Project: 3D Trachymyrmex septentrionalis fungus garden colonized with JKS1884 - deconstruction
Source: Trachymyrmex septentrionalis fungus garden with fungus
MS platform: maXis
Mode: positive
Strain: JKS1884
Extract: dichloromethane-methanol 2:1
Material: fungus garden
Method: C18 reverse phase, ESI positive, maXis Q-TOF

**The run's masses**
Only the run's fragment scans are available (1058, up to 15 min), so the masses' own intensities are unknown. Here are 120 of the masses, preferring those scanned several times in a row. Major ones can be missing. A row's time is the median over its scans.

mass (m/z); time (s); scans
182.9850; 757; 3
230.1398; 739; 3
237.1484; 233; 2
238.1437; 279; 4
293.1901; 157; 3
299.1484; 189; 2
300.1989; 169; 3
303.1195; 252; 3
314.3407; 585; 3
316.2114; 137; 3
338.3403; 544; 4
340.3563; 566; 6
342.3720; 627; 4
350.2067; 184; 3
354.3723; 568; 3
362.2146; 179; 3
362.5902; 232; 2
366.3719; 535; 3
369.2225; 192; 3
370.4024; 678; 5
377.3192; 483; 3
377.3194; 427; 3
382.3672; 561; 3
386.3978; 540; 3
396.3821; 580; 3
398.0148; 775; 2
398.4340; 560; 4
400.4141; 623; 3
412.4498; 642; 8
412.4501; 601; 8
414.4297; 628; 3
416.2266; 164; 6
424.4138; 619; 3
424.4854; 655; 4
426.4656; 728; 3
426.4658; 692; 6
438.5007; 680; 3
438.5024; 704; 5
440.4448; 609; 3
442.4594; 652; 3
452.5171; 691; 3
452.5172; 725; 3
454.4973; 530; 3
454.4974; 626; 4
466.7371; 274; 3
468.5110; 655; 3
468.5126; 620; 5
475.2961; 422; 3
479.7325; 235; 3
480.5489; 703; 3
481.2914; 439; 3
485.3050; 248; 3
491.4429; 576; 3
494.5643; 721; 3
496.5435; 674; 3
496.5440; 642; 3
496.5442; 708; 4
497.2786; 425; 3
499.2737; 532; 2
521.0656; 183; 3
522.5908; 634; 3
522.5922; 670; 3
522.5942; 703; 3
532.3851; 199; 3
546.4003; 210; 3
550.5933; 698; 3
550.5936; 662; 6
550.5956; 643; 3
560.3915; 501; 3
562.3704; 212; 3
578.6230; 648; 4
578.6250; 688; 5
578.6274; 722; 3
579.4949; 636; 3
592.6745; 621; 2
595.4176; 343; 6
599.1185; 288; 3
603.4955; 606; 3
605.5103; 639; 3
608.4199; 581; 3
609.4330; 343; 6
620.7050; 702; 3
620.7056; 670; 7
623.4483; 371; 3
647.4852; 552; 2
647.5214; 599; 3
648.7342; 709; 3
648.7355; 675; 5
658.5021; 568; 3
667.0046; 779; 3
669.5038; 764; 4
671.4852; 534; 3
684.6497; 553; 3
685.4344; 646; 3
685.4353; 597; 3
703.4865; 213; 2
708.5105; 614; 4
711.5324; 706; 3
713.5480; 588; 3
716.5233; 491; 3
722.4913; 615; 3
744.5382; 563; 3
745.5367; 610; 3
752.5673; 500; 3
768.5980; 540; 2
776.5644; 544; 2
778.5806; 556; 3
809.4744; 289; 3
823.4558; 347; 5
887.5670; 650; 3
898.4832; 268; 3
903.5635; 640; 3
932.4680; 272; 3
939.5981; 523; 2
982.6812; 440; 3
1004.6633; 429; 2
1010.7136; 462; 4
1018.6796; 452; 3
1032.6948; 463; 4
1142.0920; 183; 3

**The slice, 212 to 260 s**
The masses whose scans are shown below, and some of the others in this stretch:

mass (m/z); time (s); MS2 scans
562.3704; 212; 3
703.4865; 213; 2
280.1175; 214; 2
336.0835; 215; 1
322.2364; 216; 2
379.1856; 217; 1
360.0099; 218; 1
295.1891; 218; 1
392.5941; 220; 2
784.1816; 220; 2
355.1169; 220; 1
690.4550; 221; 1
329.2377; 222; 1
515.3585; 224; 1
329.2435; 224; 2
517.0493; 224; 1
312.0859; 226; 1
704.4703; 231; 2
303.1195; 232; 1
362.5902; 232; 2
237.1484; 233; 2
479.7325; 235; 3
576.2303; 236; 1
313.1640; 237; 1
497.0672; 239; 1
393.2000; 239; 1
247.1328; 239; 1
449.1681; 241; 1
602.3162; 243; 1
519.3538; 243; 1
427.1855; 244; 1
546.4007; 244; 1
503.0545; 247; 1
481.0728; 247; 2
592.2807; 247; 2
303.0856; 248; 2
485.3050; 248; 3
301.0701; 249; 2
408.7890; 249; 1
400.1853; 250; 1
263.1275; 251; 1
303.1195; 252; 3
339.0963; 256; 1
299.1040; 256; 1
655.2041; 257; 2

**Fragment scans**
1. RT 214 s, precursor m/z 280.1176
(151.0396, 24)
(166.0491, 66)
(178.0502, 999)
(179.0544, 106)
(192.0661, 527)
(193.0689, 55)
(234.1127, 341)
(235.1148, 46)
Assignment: C14H18NO5+; most likely C14H17NO5 as [M+H]+. No structure assigned. Estimated probability 1.00. Likely class: Carboxylic acids and derivatives.
Possible structures for C14H17NO5 [M+H]+ (probability):
0.22 CC(C)CC(C(=O)O)N1Cc2c(O)cc(O)cc2C1=O (in silico)
0.78 something else
Assigned peaks:
178.0502 C9H8NO3+ (loss of C5H10O2)
192.0661 C10H10NO3+ (loss of C4H8O2)
234.1127 C13H16NO3+ (loss of CH2O2)

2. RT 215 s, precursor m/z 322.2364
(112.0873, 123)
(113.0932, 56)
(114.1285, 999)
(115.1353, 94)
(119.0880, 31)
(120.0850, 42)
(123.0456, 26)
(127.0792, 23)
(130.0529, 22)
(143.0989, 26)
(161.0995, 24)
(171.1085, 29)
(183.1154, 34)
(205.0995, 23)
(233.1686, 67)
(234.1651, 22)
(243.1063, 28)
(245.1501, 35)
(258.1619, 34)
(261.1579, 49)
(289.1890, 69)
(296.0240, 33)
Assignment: C19H32NO3+; most likely C19H31NO3 as [M+H]+. No structure assigned. Estimated probability 0.79.
Assigned peaks:
114.1285 C7H16N+

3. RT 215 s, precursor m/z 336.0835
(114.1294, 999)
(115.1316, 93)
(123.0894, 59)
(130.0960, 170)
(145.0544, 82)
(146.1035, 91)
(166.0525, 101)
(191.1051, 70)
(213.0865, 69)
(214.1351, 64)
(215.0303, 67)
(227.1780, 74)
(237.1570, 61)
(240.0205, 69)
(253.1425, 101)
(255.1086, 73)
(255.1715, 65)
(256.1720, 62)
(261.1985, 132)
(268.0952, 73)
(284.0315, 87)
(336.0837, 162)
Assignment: Composition C17H15NNaO5+; not identified further. This ion alone may not settle the call. Some main peaks are unassigned, so the spectrum may be mixed.

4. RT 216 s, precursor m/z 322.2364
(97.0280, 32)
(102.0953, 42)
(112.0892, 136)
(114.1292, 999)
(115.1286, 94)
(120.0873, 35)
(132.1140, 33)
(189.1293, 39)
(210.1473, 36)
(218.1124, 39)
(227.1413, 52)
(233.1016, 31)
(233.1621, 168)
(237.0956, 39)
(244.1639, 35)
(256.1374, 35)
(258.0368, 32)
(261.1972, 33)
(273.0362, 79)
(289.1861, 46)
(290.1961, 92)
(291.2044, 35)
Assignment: Ion formula probably C19H32NO3+. This scan alone may not settle the call.

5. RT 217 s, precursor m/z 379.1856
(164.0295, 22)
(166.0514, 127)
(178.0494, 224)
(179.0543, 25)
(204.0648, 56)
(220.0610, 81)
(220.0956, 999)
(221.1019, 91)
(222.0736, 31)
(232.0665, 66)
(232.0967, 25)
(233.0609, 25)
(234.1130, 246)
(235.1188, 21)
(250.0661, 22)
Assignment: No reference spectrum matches. Formula candidates: C19H27N2O6+ 0.36.

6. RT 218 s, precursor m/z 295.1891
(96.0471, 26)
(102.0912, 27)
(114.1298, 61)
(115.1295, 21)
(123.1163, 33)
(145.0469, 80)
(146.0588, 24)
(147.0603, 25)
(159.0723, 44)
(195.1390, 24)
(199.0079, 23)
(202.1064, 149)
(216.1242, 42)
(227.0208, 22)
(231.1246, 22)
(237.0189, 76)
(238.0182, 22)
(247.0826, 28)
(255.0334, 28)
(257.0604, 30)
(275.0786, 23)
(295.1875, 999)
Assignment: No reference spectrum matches. No confident formula. By mass alone: 123.1163 C9H15+.

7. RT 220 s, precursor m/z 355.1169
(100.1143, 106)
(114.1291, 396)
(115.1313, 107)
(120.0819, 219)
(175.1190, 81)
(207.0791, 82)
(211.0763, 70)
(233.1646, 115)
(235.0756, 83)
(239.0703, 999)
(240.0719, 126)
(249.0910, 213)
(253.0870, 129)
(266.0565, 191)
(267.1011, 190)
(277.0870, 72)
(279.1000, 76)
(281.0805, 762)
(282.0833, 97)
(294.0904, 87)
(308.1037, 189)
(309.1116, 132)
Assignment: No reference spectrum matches. No confident formula. Losses from the precursor: CH2O2 to 309.1116. By mass alone: 120.0819 C8H10N+.

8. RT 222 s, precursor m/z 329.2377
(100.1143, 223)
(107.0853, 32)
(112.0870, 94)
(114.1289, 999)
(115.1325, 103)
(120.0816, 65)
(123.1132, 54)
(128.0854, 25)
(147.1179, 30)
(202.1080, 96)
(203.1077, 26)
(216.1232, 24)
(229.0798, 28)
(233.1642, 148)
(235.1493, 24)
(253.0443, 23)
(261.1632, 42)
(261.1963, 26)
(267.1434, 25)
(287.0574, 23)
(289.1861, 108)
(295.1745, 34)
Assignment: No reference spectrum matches. No confident formula. By mass alone: 120.0816 C8H10N+, 112.0870 C5H10N3+.

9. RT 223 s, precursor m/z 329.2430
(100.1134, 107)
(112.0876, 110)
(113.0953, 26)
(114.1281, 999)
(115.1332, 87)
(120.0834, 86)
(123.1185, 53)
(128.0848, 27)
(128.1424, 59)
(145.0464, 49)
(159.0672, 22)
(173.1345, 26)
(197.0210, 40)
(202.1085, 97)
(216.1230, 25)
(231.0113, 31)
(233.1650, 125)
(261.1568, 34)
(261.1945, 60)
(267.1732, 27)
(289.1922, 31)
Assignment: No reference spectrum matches. Formula candidates: C17H33N2O4+ 0.31. By mass alone: 114.1281 C7H16N+.

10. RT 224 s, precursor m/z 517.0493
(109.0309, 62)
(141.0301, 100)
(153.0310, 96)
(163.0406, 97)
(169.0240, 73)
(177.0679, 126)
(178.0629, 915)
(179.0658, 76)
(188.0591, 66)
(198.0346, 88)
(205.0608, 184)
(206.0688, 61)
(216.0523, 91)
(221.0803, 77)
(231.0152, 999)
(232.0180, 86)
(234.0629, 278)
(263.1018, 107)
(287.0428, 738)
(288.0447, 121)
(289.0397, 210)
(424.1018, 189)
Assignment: C20H22ClN2O8S2+; most likely C20H21ClN2O8S2 as [M+H]+. No structure assigned. Estimated probability 0.82.
Possible structures for C20H21ClN2O8S2 [M+H]+ (probability):
0.41 COc1ccc(C2SSC34CC5(O)C(Cl)C=CC(O)C5ON3C(=O)C2NC4=O)c(O)c1OC
0.07 COc1cc(C2SSC34CC5(O)C(Cl)C=CC(O)C5ON3C(=O)C2NC4=O)cc(O)c1OC
0.06 COc1cc(OC)c(O)c(C2SSC34CC5(O)C(Cl)C=CC(O)C5ON3C(=O)C2NC4=O)c1
0.46 something else
Assigned peaks:
141.0301 C5H5N2O3+
153.0310 C5H10ClO3+
169.0240 C6H5N2O4+
177.0679 C8H14ClO2+
178.0629 C7H13ClNO2+
205.0608 C10H9N2O3+
216.0523 C9H14NOS2+
221.0803 C12H13O4+
234.0629 C9H16NO2S2+
263.1018 C13H15N2O4+
424.1018 C19H21ClN2O7+•

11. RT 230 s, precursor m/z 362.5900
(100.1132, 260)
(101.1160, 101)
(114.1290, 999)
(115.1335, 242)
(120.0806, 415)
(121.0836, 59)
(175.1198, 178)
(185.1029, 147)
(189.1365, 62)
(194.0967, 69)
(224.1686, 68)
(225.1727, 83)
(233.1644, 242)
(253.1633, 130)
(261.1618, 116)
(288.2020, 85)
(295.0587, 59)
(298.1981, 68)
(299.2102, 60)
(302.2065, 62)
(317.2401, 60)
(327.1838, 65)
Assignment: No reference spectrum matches. No confident formula. By mass alone: 120.0806 C8H10N+, 100.1132 C6H14N+.

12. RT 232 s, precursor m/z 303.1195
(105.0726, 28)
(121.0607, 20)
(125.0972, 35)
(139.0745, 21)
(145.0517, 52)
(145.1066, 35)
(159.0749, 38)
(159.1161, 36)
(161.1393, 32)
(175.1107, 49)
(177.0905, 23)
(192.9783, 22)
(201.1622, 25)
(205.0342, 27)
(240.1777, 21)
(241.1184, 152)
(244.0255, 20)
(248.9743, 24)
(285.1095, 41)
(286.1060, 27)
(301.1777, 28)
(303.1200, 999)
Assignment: Ion formula probably C15H20NaO5+.

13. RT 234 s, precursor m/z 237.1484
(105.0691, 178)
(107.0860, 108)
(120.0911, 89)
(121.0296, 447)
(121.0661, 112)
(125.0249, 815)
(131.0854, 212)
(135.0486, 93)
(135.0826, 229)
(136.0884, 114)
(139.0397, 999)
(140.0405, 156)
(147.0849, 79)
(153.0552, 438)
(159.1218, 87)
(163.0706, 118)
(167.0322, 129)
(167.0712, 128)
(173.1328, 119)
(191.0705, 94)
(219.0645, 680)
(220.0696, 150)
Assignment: C14H21O3+; most likely C14H20O3 as [M+H]+. No structure assigned.

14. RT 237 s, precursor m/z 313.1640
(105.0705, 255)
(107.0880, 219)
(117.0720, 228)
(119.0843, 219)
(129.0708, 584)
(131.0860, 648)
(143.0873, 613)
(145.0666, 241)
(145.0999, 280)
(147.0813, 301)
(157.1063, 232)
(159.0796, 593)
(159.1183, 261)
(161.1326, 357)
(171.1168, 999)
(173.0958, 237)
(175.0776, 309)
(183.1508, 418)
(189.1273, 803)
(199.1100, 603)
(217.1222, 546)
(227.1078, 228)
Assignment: C16H25O6+; most likely C16H24O6 as [M+H]+. No structure assigned.

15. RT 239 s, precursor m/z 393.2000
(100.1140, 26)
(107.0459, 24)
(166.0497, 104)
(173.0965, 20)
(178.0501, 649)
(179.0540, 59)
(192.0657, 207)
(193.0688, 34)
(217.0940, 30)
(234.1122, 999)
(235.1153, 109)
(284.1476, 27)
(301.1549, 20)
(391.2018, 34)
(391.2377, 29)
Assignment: Ion formula probably C20H29N2O6+. Estimated probability 0.66.
Assigned peaks:
166.0497 C8H8NO3+
178.0501 C9H8NO3+
192.0657 C10H10NO3+
234.1122 C13H16NO3+ (loss of C7H13NO3)

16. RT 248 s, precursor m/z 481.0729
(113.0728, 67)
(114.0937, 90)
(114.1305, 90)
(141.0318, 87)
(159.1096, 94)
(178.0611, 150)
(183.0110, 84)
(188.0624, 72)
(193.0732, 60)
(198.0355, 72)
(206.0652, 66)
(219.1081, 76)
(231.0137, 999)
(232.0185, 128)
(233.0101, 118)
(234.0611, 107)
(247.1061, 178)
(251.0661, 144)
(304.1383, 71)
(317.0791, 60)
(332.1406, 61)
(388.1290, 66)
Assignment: C20H21N2O8S2+; most likely C20H20N2O8S2 as [M+H]+. No structure assigned. Estimated probability 0.74.
Possible structures for C20H20N2O8S2 [M+H]+ (probability):
0.17 Gliovirin, COc1ccc(C2SSC34CC56OC5C=CC(O)C6ON3C(=O)C2NC4=O)c(O)c1OC
0.06 COc1ccc(C2SC3NC(=O)C4(CC56OC5C=CC(O)C6ON4C3=O)S2)c(O)c1OC
0.77 something else
Assigned peaks:
183.0110 C8H7O3S+
206.0652 C7H12NO6+
233.0101 C12H9OS2+

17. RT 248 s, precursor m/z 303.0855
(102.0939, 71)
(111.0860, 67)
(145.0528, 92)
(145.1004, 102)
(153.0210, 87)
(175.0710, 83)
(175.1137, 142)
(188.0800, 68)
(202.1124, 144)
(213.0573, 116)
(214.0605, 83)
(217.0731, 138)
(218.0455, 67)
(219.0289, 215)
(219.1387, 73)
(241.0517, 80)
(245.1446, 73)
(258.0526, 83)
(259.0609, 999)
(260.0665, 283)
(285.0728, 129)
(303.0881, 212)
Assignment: Ion formula probably C16H15O6+. Estimated probability 0.60.
Assigned peaks:
219.0289 C11H7O5+ (loss of C5H8O)
259.0609 C14H11O5+ (loss of C2H4O)
303.0881 precursor

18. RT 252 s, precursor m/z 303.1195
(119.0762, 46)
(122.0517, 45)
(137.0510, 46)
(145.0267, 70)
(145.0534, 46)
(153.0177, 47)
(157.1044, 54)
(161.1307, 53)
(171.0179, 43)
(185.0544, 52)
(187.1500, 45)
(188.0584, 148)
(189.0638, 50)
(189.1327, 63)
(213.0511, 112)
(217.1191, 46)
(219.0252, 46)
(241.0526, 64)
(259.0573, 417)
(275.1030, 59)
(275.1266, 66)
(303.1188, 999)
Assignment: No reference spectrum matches. No confident formula. Losses from the precursor: CO to 275.1266, C3H2O3 to 217.1191.

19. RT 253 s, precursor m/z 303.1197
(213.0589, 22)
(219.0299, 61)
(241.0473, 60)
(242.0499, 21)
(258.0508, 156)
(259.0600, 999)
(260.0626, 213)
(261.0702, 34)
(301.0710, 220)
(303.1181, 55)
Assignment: Ion formula probably C15H20NaO5+. This scan alone may not settle the call.

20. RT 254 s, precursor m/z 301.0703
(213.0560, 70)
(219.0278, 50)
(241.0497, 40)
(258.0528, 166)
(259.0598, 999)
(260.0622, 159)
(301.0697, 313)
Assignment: Ion formula probably C16H13O6+. Estimated probability 0.79.
Assigned peaks:
213.0560 C13H9O3+ (loss of C3H4O3)
241.0497 C14H9O4+ (loss of C2H4O2)
258.0528 C14H10O5+•
259.0598 C14H11O5+ (loss of C2H2O)
301.0697 precursor

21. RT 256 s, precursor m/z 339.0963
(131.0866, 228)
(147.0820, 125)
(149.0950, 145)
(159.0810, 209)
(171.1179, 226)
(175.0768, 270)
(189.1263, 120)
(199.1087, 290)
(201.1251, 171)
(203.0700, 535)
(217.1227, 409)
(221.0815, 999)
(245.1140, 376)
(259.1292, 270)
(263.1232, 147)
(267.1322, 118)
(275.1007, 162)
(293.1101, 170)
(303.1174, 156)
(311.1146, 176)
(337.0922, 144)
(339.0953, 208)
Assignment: Likely Heptelidic acid chlorohydrin, CC(C)C1CCC(O)(CCl)C2C(=O)OCC(C(=O)O)=CC12 or a close isomer (C15H21ClO5, [M+Na]+). Estimated probability 0.76. Likely class: Prenol lipids.
Possible structures for C15H21ClO5 [M+Na]+ (probability):
0.49 Heptelidic acid chlorohydrin, CC(C)C1CCC(O)(CCl)C2C(=O)OCC(C(=O)O)=CC12
0.51 something else
Assigned peaks:
131.0866 C10H11+
159.0810 C11H11O+
171.1179 C13H15+
189.1263 C11H18NaO+ (loss of C4H3ClO4)
199.1087 C12H16NaO+ (loss of C3H5ClO4)
201.1251 C12H18NaO+ (loss of C3H3ClO4)
203.0700 C12H11O3+
217.1227 C14H17O2+
221.0815 C12H13O4+
245.1140 C13H18NaO3+ (loss of C2H3ClO2)

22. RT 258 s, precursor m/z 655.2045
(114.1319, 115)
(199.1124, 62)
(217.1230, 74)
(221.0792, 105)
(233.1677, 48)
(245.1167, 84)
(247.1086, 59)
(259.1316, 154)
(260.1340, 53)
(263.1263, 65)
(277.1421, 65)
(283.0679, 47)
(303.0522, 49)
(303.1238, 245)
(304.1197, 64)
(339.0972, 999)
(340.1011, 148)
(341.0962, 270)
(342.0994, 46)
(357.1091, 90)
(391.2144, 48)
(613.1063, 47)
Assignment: Comes out with scan 21, and the two masses fit one molecule, C15H21ClO5, as [M+Na]+ there and [2M+Na]+ here. The ion is then C30H42Cl2NaO10+.
Assigned peaks:
199.1124 C14H15O+
217.1230 C14H17O2+
221.0792 C10H14NaO4+
233.1677 C13H26ClO+
245.1167 C15H17O3+
259.1316 C14H20NaO3+
263.1263 C13H20NaO4+
277.1421 C14H22NaO4+
283.0679 C9H15O10+
303.1238 C17H19O5+
339.0972 C15H21ClNaO5+

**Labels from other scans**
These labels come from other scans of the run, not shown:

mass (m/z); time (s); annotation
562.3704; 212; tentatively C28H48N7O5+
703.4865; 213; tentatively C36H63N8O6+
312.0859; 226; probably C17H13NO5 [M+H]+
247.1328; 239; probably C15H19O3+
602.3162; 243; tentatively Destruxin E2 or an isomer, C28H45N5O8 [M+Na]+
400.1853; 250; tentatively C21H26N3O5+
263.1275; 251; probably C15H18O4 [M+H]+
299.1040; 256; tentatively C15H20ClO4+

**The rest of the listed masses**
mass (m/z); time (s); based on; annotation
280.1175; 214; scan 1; probably C14H17NO5 [M+H]+
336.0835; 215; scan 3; probably C17H15NNaO5+ (the spectrum may be mixed)
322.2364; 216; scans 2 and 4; probably C19H31NO3 [M+H]+
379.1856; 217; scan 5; unknown
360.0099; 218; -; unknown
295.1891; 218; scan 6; unknown
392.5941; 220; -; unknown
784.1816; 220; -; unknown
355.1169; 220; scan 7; unknown
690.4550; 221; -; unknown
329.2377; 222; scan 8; unknown
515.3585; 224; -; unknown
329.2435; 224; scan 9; unknown
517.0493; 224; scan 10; probably C20H21ClN2O8S2 [M+H]+
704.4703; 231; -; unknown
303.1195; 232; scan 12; tentatively C15H20NaO5+
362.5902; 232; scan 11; unknown
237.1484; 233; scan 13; probably C14H20O3 [M+H]+
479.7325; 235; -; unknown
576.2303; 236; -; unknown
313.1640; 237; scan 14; probably C16H24O6 [M+H]+
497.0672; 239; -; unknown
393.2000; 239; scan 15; tentatively C20H29N2O6+
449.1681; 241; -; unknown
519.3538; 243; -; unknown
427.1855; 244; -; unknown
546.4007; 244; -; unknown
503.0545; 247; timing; probably [M+Na]+ of the molecule that gives 481.0728 (C20H20N2O8S2)
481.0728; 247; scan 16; probably C20H20N2O8S2 [M+H]+
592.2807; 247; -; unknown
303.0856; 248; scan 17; tentatively C16H15O6+
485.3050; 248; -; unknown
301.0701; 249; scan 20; tentatively C16H13O6+
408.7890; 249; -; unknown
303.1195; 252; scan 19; tentatively C15H20NaO5+
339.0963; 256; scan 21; likely Heptelidic acid chlorohydrin or an isomer, C15H21ClO5 [M+Na]+
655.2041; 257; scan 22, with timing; probably [2M+Na]+ of the molecule that gives 339.0963 (likely Heptelidic acid chlorohydrin or an isomer)

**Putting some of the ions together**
- At 247 s, 2 masses probably come from one molecule, C20H20N2O8S2: 481.0728 [M+H]+ and 503.0545 [M+Na]+.
- At 256 s, 2 masses probably come from one molecule, likely Heptelidic acid chlorohydrin or an isomer (C15H21ClO5): 339.0963 [M+Na]+ and 655.2041 [2M+Na]+.